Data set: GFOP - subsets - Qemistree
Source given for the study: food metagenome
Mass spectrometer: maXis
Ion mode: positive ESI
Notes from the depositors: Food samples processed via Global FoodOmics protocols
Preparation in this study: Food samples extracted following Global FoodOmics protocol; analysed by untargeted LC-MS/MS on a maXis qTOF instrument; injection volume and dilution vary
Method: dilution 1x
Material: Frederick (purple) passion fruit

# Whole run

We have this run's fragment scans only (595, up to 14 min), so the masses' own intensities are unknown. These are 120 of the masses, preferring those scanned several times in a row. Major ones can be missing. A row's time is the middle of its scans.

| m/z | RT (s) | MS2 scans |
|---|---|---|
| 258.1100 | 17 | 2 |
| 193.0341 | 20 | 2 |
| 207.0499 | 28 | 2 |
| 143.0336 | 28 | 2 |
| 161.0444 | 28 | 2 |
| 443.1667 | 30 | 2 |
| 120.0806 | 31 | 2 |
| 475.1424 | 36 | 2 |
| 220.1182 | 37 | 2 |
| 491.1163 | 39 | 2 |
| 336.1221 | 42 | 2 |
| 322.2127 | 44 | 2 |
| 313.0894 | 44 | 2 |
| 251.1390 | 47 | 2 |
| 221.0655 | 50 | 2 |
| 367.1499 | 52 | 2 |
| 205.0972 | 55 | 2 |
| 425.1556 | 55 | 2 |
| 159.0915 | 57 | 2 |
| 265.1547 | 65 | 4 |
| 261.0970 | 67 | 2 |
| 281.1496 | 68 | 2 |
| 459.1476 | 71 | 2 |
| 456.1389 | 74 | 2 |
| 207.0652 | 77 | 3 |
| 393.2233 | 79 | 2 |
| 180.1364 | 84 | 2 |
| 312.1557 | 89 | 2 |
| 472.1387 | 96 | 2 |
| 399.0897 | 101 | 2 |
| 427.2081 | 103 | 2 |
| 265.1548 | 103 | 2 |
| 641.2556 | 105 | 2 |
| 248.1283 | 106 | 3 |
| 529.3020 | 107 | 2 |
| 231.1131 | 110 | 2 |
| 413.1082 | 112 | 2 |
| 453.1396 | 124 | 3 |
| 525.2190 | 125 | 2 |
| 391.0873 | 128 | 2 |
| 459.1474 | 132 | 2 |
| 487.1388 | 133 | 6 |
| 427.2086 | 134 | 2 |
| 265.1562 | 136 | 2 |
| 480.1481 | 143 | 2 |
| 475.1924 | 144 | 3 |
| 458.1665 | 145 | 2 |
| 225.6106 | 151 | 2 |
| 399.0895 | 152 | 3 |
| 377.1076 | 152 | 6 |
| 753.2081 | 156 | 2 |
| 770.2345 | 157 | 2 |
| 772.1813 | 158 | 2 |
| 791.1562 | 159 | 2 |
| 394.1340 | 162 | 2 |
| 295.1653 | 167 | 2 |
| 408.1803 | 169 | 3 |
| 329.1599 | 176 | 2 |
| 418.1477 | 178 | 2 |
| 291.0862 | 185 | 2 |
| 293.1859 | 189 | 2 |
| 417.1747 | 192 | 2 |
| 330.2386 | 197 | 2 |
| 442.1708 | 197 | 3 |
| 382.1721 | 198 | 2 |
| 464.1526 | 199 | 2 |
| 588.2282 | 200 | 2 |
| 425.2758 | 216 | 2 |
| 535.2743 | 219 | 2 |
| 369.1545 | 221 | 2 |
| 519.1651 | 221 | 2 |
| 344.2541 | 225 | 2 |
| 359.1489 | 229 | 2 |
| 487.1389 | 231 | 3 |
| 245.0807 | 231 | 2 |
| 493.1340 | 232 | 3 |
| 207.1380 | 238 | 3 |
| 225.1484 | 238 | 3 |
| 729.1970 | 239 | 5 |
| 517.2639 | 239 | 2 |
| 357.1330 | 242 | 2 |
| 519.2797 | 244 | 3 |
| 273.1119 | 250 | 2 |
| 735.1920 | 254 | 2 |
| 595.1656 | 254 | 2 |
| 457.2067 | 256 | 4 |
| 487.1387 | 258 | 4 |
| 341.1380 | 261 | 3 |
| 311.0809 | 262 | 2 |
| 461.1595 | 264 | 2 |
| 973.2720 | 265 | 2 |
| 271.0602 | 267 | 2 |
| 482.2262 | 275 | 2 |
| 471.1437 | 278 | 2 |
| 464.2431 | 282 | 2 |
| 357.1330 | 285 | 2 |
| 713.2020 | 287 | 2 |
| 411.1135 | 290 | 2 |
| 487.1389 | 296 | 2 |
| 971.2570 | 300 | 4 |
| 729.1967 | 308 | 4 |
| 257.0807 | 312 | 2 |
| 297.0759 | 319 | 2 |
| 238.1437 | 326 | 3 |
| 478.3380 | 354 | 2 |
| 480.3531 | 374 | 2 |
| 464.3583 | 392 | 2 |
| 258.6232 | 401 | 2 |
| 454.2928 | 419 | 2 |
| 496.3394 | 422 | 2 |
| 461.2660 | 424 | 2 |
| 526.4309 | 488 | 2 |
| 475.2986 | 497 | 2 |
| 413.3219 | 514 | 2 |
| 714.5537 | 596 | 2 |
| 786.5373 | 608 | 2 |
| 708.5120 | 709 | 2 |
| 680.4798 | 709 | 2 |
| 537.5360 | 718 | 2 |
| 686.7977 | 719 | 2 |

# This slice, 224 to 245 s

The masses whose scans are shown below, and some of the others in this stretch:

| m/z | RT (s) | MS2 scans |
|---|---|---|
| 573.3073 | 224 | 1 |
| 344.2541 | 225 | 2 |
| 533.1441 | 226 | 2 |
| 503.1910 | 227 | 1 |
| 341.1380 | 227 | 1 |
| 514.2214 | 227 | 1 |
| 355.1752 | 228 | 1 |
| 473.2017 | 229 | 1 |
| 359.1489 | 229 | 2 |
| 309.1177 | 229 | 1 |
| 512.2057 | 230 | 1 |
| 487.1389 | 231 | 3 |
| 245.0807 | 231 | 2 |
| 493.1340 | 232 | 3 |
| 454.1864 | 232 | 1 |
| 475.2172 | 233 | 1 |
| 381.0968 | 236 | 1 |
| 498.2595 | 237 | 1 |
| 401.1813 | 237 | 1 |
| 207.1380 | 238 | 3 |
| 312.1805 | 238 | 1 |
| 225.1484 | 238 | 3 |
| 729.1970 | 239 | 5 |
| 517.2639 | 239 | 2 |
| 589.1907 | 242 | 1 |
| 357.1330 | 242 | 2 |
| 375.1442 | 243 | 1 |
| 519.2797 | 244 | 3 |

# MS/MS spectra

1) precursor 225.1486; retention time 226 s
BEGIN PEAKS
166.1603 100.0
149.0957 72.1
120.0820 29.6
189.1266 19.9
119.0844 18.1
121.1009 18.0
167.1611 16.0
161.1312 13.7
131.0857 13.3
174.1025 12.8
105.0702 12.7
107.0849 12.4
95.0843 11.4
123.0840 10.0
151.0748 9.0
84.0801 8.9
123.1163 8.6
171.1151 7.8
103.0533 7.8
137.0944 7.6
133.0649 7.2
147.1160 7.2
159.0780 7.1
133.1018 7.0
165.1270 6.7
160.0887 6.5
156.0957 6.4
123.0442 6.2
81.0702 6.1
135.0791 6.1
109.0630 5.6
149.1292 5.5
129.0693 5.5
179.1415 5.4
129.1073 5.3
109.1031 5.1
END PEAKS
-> Neutral losses: 2 H2O to 189.1266. Small ions: 165.1270 C11H17O+, 149.0957 C10H13O+, 123.1163 C9H15+, 123.0442 C7H7O2+, 121.1009 C9H13+, 105.0702 C8H9+, 81.0702 C6H9+. No formula scored well. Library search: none.

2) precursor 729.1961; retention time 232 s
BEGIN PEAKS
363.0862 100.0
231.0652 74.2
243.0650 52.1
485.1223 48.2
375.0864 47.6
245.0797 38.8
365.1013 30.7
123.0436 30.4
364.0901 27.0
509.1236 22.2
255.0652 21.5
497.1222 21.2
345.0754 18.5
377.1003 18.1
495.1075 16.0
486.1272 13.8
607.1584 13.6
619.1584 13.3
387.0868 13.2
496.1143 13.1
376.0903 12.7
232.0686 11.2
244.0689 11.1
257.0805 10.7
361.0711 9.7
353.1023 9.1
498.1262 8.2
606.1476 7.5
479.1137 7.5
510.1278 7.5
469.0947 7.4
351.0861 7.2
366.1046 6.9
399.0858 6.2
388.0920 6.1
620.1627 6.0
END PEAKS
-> Ion C42H33O12+, likely [M+H]+ of C42H32O12; structure open. Class: 2-arylbenzofuran flavonoids.
Annotated peaks: 123.0436 = C7H7O2+ | 231.0652 = C13H11O4+ | 243.0650 = C14H11O4+ | 245.0797 = C14H13O4+ | 255.0652 = C15H11O4+ | 257.0805 = C15H13O4+ | 345.0754 = C21H13O5+ | 351.0861 = C20H15O6+ | 353.1023 = C20H17O6+ | 361.0711 = C21H13O6+ | 363.0862 = C21H15O6+ | 365.1013 = C21H17O6+ | 375.0864 = C22H15O6+ | 387.0868 = C23H15O6+ | 399.0858 = C24H15O6+ | 485.1223 = C28H21O8+ | 495.1075 = C29H19O8+ | 496.1143 = C29H20O8+• | 497.1222 = C29H21O8+ | 509.1236 = C30H21O8+ | 607.1584 = C35H27O10+ loss of C7H6O2 | 619.1584 = C36H27O10+ loss of C6H6O2

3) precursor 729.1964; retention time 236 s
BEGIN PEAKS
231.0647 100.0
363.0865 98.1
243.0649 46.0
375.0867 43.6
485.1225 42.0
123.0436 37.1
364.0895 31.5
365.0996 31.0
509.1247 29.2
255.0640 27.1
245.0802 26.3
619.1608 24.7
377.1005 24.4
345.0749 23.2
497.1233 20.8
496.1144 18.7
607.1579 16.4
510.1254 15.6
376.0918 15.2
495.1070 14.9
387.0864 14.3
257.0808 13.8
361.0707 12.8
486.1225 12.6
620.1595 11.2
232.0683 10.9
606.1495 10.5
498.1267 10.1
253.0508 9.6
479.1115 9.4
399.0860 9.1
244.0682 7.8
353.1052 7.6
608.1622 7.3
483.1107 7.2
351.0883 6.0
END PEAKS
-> Ion C42H33O12+, likely [M+H]+ of C42H32O12; structure open.
Annotated peaks: 123.0436 = C7H7O2+ | 231.0647 = C13H11O4+ | 243.0649 = C14H11O4+ | 245.0802 = C14H13O4+ | 255.0640 = C15H11O4+ | 257.0808 = C15H13O4+ | 345.0749 = C21H13O5+ | 361.0707 = C21H13O6+ | 363.0865 = C21H15O6+ | 375.0867 = C22H15O6+ | 377.1005 = C22H17O6+ | 387.0864 = C23H15O6+ | 399.0860 = C24H15O6+ | 479.1115 = C29H19O7+ | 485.1225 = C28H21O8+ | 495.1070 = C29H19O8+ | 496.1144 = C29H20O8+• | 497.1233 = C29H21O8+ | 606.1495 = C35H26O10+• | 607.1579 = C35H27O10+ loss of C7H6O2 | 619.1608 = C36H27O10+ loss of C6H6O2

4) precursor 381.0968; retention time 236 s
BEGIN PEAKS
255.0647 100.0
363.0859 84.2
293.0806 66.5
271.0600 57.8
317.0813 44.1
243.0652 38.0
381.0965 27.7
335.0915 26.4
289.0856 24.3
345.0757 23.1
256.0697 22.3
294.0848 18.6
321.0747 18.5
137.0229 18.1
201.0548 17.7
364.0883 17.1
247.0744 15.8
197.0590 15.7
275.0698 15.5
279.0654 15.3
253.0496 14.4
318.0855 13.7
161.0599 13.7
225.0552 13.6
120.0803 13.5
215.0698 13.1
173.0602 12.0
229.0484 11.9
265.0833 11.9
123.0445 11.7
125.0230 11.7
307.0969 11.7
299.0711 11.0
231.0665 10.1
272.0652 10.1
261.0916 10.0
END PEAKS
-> Ion C21H17O7+; neutral C21H16O7, RDBE 14; structure open.
Annotated peaks: 123.0445 = C7H7O2+ | 125.0230 = C6H5O3+ | 137.0229 = C7H5O3+ | 161.0599 = C10H9O2+ | 173.0602 = C11H9O2+ | 197.0590 = C13H9O2+ loss of C8H8O5 | 201.0548 = C12H9O3+ loss of C9H8O4 | 215.0698 = C13H11O3+ loss of C8H6O4 | 225.0552 = C14H9O3+ loss of C7H8O4 | 229.0484 = C13H9O4+ loss of C8H8O3 | 243.0652 = C14H11O4+ loss of C7H6O3 | 247.0744 = C17H11O2+ loss of C4H6O5 | 253.0496 = C15H9O4+ loss of C6H8O3 | 255.0647 = C15H11O4+ loss of C6H6O3 | 261.0916 = C18H13O2+ loss of C3H4O5 | 271.0600 = C15H11O5+ loss of C6H6O2 | 275.0698 = C18H11O3+ loss of C3H6O4 | 279.0654 = C17H11O4+ loss of C4H6O3 | 289.0856 = C19H13O3+ loss of C2H4O4 | 293.0806 = C18H13O4+ loss of C3H4O3 | 307.0969 = C19H15O4+ loss of C2H2O3 | 317.0813 = C20H13O4+ loss of CH2O2 + H2O | 321.0747 = C19H13O5+ loss of C2H4O2 | 335.0915 = C20H15O5+ loss of CH2O2 | 345.0757 = C21H13O5+ loss of 2 H2O | 363.0859 = C21H15O6+ loss of H2O | 381.0965 = C21H17O7+ (precursor)

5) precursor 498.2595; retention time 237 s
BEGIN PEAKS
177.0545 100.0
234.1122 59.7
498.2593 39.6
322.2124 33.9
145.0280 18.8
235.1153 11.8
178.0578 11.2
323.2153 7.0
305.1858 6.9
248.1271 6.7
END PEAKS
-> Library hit: Di-feruloyl-spermidine; C27H35N3O6; [M+H]+; COc1cc(C=CC(=O)NCCCCNCCCNC(=O)C=Cc2ccc(O)c(OC)c2)ccc1O.
Annotated peaks: 145.0280 = C9H5O2+ | 177.0545 = C10H9O3+ feruloyl acylium | 234.1122 = C13H16NO3+ (piece *CCCNC(=O)C=Cc1ccc(O)c(OC)c1) | 305.1858 = C17H25N2O3+ loss of C10H11NO3 | 322.2124 = C17H28N3O3+ loss of C10H8O3 | 498.2593 = C27H36N3O6+ (precursor)

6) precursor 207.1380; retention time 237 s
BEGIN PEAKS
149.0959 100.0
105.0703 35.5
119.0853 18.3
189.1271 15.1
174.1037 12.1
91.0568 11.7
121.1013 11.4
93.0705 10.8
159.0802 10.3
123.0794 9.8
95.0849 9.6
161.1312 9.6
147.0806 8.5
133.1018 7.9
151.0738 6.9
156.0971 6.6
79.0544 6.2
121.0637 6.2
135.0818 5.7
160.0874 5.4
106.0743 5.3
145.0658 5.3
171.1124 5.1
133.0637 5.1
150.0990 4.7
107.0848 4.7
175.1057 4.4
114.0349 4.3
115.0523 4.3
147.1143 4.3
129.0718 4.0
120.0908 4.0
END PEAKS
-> Ion C13H19O2+, likely [M+H]+ of C13H18O2; structure open.
Annotated peaks: 79.0544 = C6H7+ loss of C7H12O2 | 93.0705 = C7H9+ loss of C6H10O2 | 95.0849 = C7H11+ loss of C6H8O2 | 105.0703 = C8H9+ loss of C5H10O2 | 107.0848 = C8H11+ loss of C5H8O2 | 119.0853 = C9H11+ loss of C4H8O2 | 121.0637 = C8H9O+ loss of C5H10O | 121.1013 = C9H13+ loss of C4H6O2 | 123.0794 = C8H11O+ loss of C5H8O | 133.0637 = C9H9O+ loss of C4H10O | 133.1018 = C10H13+ loss of C3H6O2 | 147.0806 = C10H11O+ loss of C3H8O | 149.0959 = C10H13O+ loss of C3H6O | 159.0802 = C11H11O+ | 174.1037 = C12H14O+• | 189.1271 = C13H17O+ loss of H2O

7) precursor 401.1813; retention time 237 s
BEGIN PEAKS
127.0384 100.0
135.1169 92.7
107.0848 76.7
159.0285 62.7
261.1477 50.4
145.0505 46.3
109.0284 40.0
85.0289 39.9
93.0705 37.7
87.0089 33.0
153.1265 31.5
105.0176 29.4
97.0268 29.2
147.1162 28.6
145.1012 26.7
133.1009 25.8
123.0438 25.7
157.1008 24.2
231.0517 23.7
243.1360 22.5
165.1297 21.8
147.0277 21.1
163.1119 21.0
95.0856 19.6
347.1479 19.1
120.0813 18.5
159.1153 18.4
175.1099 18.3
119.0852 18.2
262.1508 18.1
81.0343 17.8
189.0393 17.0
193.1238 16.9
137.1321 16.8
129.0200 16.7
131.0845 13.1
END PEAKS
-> Small ions: 163.1119 C11H15O+, 159.0285 C6H7O5+, 157.1008 C12H13+, 147.1162 C11H15+, 145.1012 C11H13+, 145.0505 C7H5N4+, 137.1321 C10H17+, 135.1169 C10H15+, 133.1009 C10H13+, 127.0384 C6H7O3+, 123.0438 C7H7O2+, 119.0852 C9H11+, 109.0284 C6H5O2+, 105.0176 C3H5O4+, 95.0856 C7H11+. No formula scored well. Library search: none.

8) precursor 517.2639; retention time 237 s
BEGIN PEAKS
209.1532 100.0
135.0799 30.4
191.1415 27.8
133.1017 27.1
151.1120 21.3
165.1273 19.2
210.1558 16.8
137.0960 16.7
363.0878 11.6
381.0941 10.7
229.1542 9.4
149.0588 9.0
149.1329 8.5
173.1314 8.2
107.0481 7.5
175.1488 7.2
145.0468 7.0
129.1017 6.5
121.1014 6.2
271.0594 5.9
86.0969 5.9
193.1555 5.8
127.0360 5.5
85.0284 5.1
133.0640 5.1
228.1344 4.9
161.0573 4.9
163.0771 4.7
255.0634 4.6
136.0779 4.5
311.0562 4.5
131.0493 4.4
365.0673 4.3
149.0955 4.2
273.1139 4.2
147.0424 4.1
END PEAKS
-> Ion C25H41O11+, likely [M+H]+ of C25H40O11; structure open.
Annotated peaks: 85.0284 = C4H5O2+ | 107.0481 = C7H7O+ | 121.1014 = C9H13+ | 131.0493 = C9H7O+ | 133.0640 = C9H9O+ | 133.1017 = C10H13+ | 135.0799 = C9H11O+ | 137.0960 = C9H13O+ | 149.0588 = C9H9O2+ | 149.0955 = C10H13O+ | 149.1329 = C11H17+ | 151.1120 = C10H15O+ | 165.1273 = C11H17O+ | 173.1314 = C13H17+ | 175.1488 = C13H19+ | 209.1532 = C13H21O2+ | 271.0594 = C15H11O5+
Candidates for C25H40O11 [M+H]+, with the chance of each: Gusanlungionoside A, CC1=CC(=O)CC(C)(C)C1C=CC(C)OC1OC(CO)C(O)C(O)C1OC1OC(C)C(O)C(O)C1O 0.15 | Eriojaposide B, CC1=CC(=O)CC(C)(C)C1C=CC(C)OC1OC(COC2OC(C)C(O)C(O)C2O)C(O)C(O)C1O 0.11 | other 0.74

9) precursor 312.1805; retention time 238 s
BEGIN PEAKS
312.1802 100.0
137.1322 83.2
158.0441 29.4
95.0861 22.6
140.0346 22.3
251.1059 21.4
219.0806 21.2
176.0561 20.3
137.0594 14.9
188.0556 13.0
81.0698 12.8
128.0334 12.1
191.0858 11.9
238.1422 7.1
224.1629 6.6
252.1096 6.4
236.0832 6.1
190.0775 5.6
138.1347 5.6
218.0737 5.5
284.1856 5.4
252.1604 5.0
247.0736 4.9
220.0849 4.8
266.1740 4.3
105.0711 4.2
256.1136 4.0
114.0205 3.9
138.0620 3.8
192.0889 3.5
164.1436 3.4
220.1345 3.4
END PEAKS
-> Ion C16H26NO5+, likely [M+H]+ of C16H25NO5; structure open.
Annotated peaks: 81.0698 = C6H9+ | 95.0861 = C7H11+ | 128.0334 = C5H6NO3+ loss of C11H20O2 | 137.0594 = C8H9O2+ loss of C8H17NO3 | 137.1322 = C10H17+ loss of C6H9NO5 | 140.0346 = C6H6NO3+ loss of C10H20O2 | 158.0441 = C6H8NO4+ loss of C10H18O | 164.1436 = C11H18N+ loss of C5H8O5 | 188.0556 = C7H10NO5+ loss of C9H16 | 266.1740 = C15H24NO3+ loss of CH2O2 | 284.1856 = C15H26NO4+ loss of CO | 312.1802 = C16H26NO5+ (precursor)

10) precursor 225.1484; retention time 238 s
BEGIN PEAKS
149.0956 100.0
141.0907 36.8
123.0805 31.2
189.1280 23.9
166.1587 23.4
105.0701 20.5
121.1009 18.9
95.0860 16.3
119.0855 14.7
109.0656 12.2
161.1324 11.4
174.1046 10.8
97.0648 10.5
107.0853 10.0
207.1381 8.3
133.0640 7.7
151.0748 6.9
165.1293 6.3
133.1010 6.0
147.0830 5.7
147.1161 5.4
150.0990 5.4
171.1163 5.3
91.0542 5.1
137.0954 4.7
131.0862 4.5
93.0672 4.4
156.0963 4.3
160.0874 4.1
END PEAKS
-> Ion C13H21O3+, likely [M+H]+ of C13H20O3; structure open.
Annotated peaks: 91.0542 = C7H7+ loss of C6H14O3 | 95.0860 = C7H11+ loss of C6H10O3 | 97.0648 = C6H9O+ loss of C7H12O2 | 105.0701 = C8H9+ loss of C5H12O3 | 107.0853 = C8H11+ loss of C5H10O3 | 109.0656 = C7H9O+ loss of C6H12O2 | 119.0855 = C9H11+ loss of C4H10O3 | 121.1009 = C9H13+ loss of C4H8O3 | 123.0805 = C8H11O+ loss of C5H10O2 | 131.0862 = C10H11+ | 133.1010 = C10H13+ loss of C3H8O3 | 137.0954 = C9H13O+ loss of C4H8O2 | 141.0907 = C8H13O2+ loss of C5H8O | 147.1161 = C11H15+ loss of C2H6O3 | 149.0956 = C10H13O+ loss of C3H8O2 | 151.0748 = C9H11O2+ loss of C4H10O | 161.1324 = C12H17+ loss of CH2O2 + H2O | 171.1163 = C13H15+ loss of 3 H2O | 174.1046 = C12H14O+• | 189.1280 = C13H17O+ loss of 2 H2O | 207.1381 = C13H19O2+ loss of H2O

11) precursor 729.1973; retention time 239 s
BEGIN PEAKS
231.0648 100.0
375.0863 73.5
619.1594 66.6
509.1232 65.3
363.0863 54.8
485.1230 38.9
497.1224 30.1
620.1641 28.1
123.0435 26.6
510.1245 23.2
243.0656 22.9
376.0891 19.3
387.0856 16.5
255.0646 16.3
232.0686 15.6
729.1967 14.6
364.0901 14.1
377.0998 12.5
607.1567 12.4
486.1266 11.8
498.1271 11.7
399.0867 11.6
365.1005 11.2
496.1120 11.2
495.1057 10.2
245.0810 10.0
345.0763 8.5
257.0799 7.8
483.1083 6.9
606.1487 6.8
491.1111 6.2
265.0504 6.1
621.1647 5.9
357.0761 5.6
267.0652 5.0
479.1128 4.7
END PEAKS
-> Ion C42H33O12+, likely [M+H]+ of C42H32O12; structure open.
Annotated peaks: 123.0435 = C7H7O2+ | 231.0648 = C13H11O4+ | 243.0656 = C14H11O4+ | 245.0810 = C14H13O4+ | 255.0646 = C15H11O4+ | 257.0799 = C15H13O4+ | 267.0652 = C16H11O4+ | 345.0763 = C21H13O5+ | 357.0761 = C22H13O5+ | 363.0863 = C21H15O6+ | 365.1005 = C21H17O6+ | 375.0863 = C22H15O6+ | 387.0856 = C23H15O6+ | 399.0867 = C24H15O6+ | 479.1128 = C29H19O7+ | 485.1230 = C28H21O8+ | 491.1111 = C30H19O7+ | 495.1057 = C29H19O8+ | 497.1224 = C29H21O8+ | 509.1232 = C30H21O8+ | 619.1594 = C36H27O10+ loss of C6H6O2 | 729.1967 = C42H33O12+ (precursor)

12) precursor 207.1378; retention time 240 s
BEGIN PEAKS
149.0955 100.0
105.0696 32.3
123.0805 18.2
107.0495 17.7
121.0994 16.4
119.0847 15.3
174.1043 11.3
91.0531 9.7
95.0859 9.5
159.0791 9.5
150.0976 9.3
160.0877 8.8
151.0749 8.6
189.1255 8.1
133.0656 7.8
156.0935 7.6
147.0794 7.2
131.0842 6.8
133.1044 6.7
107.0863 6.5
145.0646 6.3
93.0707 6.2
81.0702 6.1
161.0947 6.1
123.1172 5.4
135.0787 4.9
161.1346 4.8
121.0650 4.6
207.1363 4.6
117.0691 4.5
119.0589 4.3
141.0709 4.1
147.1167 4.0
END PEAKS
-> Comes out with scan 10, and the two masses fit one molecule, C13H20O3, as [M+H]+ there and [M+H-H2O]+ here. So this ion is probably C13H19O2+.
Annotated peaks: 81.0702 = C6H9+ loss of C7H10O2 | 91.0531 = C7H7+ loss of C6H12O2 | 93.0707 = C7H9+ loss of C6H10O2 | 95.0859 = C7H11+ loss of C6H8O2 | 105.0696 = C8H9+ loss of C5H10O2 | 107.0495 = C7H7O+ loss of C6H12O | 107.0863 = C8H11+ loss of C5H8O2 | 117.0691 = C9H9+ loss of C4H10O2 | 119.0847 = C9H11+ loss of C4H8O2 | 121.0650 = C8H9O+ loss of C5H10O | 123.0805 = C8H11O+ loss of C5H8O | 123.1172 = C9H15+ loss of C4H4O2 | 145.0646 = C10H9O+ | 147.0794 = C10H11O+ loss of C3H8O | 147.1167 = C11H15+ loss of C2H4O2 | 149.0955 = C10H13O+ loss of C3H6O | 151.0749 = C9H11O2+ loss of C4H8 | 174.1043 = C12H14O+• | 207.1363 = C13H19O2+ (precursor)
Candidates for C13H18O2 [M+H]+, with the chance of each: CC1=CCC2(O1)C(C)=CC(=O)CC2(C)C 0.12 | 4-Oxo-b-ionone, CC(=O)C=CC1=C(C)C(=O)CCC1(C)C 0.10 | Nectriatone B, CC(=O)C=CC1(C)C(C)C=CC(=O)C1C 0.05 | other 0.73

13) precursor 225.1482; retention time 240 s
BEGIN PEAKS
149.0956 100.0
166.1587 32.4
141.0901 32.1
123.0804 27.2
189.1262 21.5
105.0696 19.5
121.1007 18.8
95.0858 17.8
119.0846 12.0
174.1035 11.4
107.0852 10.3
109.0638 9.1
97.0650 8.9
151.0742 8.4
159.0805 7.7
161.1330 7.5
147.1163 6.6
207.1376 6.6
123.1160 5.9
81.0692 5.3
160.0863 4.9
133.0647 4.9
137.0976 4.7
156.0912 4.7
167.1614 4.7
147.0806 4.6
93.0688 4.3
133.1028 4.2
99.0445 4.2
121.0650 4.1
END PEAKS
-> Ion C13H21O3+, likely [M+H]+ of C13H20O3; structure open.
Annotated peaks: 81.0692 = C6H9+ loss of C7H12O3 | 93.0688 = C7H9+ loss of C6H12O3 | 95.0858 = C7H11+ loss of C6H10O3 | 97.0650 = C6H9O+ loss of C7H12O2 | 99.0445 = C5H7O2+ loss of C8H14O | 105.0696 = C8H9+ loss of C5H12O3 | 107.0852 = C8H11+ loss of C5H10O3 | 109.0638 = C7H9O+ loss of C6H12O2 | 119.0846 = C9H11+ loss of C4H10O3 | 121.0650 = C8H9O+ loss of C5H12O2 | 121.1007 = C9H13+ loss of C4H8O3 | 123.0804 = C8H11O+ loss of C5H10O2 | 123.1160 = C9H15+ loss of C4H6O3 | 141.0901 = C8H13O2+ loss of C5H8O | 147.0806 = C10H11O+ | 147.1163 = C11H15+ loss of C2H6O3 | 149.0956 = C10H13O+ loss of C3H8O2 | 151.0742 = C9H11O2+ loss of C4H10O | 159.0805 = C11H11O+ | 161.1330 = C12H17+ loss of CH2O2 + H2O | 174.1035 = C12H14O+• | 189.1262 = C13H17O+ loss of 2 H2O | 207.1376 = C13H19O2+ loss of H2O

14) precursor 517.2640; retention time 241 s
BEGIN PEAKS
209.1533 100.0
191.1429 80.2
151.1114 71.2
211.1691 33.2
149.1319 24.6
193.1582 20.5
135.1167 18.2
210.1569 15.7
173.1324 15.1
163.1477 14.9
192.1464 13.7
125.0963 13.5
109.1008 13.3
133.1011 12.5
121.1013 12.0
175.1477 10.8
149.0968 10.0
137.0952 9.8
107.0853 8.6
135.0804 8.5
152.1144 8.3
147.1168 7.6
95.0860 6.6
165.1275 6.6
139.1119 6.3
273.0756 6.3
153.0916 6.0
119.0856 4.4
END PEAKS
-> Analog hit: a known compound | CC1=C(C=CC(C)OC2OC(CO)C(O)C(O)C2OC2OCC(O)(CO)C2O)C(C)(C)CC(=O)C1 | [M+H]+ | delta +14.0157 | +CH2. Likely C25H40O11, observed as [M+H]+. The link is tentative.
Annotated peaks: 95.0860 = C7H11+ | 107.0853 = C8H11+ | 109.1008 = C8H13+ | 119.0856 = C9H11+ | 121.1013 = C9H13+ | 125.0963 = C8H13O+ | 133.1011 = C10H13+ | 135.0804 = C9H11O+ | 135.1167 = C10H15+ | 137.0952 = C9H13O+ | 139.1119 = C9H15O+ | 147.1168 = C11H15+ | 149.0968 = C10H13O+ | 149.1319 = C11H17+ | 151.1114 = C10H15O+ | 163.1477 = C12H19+ | 165.1275 = C11H17O+ | 173.1324 = C13H17+ | 191.1429 = C13H19O+ | 209.1533 = C13H21O2+

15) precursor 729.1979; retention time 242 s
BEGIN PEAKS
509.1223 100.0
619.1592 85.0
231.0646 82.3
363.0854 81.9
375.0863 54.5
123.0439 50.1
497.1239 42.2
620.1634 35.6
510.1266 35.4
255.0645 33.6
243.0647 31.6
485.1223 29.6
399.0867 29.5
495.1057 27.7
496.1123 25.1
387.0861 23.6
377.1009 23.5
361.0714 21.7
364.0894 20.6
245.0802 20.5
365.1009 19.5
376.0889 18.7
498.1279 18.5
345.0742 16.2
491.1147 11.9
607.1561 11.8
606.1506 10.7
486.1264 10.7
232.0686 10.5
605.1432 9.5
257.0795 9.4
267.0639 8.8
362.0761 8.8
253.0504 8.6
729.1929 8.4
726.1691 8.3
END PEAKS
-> Ion C42H33O12+, likely [M+H]+ of C42H32O12; structure open.
Annotated peaks: 123.0439 = C7H7O2+ | 231.0646 = C13H11O4+ | 243.0647 = C14H11O4+ | 245.0802 = C14H13O4+ | 255.0645 = C15H11O4+ | 267.0639 = C16H11O4+ | 363.0854 = C21H15O6+ | 365.1009 = C21H17O6+ | 375.0863 = C22H15O6+ | 377.1009 = C22H17O6+ | 387.0861 = C23H15O6+ | 399.0867 = C24H15O6+ | 485.1223 = C28H21O8+ | 495.1057 = C29H19O8+ | 497.1239 = C29H21O8+ | 509.1223 = C30H21O8+ | 605.1432 = C35H25O10+ loss of C7H8O2 | 606.1506 = C35H26O10+• | 619.1592 = C36H27O10+ loss of C6H6O2 | 729.1929 = C42H33O12+ (precursor)

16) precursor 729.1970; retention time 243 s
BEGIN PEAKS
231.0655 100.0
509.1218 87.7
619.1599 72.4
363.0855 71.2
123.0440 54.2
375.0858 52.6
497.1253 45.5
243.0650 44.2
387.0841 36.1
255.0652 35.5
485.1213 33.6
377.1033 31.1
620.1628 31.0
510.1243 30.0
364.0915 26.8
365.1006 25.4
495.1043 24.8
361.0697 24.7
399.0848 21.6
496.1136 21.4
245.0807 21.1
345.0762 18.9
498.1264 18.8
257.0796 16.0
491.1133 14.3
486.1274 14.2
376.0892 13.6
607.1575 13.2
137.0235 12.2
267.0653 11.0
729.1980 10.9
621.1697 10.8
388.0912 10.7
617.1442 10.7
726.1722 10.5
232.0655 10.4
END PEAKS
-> Ion C42H33O12+, likely [M+H]+ of C42H32O12; structure open.
Annotated peaks: 123.0440 = C7H7O2+ | 137.0235 = C7H5O3+ | 231.0655 = C13H11O4+ | 243.0650 = C14H11O4+ | 245.0807 = C14H13O4+ | 255.0652 = C15H11O4+ | 257.0796 = C15H13O4+ | 267.0653 = C16H11O4+ | 345.0762 = C21H13O5+ | 361.0697 = C21H13O6+ | 363.0855 = C21H15O6+ | 365.1006 = C21H17O6+ | 375.0858 = C22H15O6+ | 399.0848 = C24H15O6+ | 485.1213 = C28H21O8+ | 491.1133 = C30H19O7+ | 496.1136 = C29H20O8+• | 509.1218 = C30H21O8+ | 607.1575 = C35H27O10+ loss of C7H6O2 | 617.1442 = C36H25O10+ loss of C6H8O2 | 619.1599 = C36H27O10+ loss of C6H6O2 | 729.1980 = C42H33O12+ (precursor)

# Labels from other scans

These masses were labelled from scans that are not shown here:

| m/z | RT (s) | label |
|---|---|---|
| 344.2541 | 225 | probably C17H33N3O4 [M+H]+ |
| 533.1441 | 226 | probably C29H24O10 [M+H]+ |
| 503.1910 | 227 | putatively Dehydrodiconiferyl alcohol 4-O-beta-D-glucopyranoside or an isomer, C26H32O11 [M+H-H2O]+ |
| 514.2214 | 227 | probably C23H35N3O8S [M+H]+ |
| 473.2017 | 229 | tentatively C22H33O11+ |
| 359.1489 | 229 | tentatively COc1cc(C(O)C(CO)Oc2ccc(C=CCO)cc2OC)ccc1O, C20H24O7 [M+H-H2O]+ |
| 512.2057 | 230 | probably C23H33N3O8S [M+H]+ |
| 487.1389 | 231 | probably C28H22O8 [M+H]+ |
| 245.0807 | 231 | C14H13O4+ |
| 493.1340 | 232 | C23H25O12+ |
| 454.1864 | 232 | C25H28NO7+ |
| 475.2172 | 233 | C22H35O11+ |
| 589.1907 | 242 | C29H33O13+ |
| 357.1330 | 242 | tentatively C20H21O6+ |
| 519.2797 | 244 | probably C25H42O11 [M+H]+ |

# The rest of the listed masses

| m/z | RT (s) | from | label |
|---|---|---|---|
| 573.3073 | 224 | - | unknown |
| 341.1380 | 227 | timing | probably [M+H-2H2O]+ of the molecule that gives 359.1489 (tentatively COc1cc(C(O)C(CO)Oc2ccc(C=CCO)cc2OC)ccc1O) |
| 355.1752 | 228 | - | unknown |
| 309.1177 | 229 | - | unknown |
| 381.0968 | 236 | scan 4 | C21H17O7+ |
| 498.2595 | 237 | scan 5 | putatively Di-feruloyl-spermidine, C27H35N3O6 [M+H]+ |
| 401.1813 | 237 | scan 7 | unknown |
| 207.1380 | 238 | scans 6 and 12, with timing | probably [M+H-H2O]+ of the molecule that gives 225.1484 (C13H20O3) |
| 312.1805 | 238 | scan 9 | probably C16H25NO5 [M+H]+ |
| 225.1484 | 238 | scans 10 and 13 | probably C13H20O3 [M+H]+ |
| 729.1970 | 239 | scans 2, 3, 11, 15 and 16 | probably C42H32O12 [M+H]+ |
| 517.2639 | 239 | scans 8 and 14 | probably C25H40O11 [M+H]+ |
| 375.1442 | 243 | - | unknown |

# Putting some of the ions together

- At 229 s, 2 masses probably come from one molecule, tentatively COc1cc(C(O)C(CO)Oc2ccc(C=CCO)cc2OC)ccc1O (C20H24O7): 359.1489 [M+H-H2O]+ and 341.1380 [M+H-2H2O]+.
- At 238 s, 2 masses probably come from one molecule, C13H20O3: 225.1484 [M+H]+ and 207.1380 [M+H-H2O]+.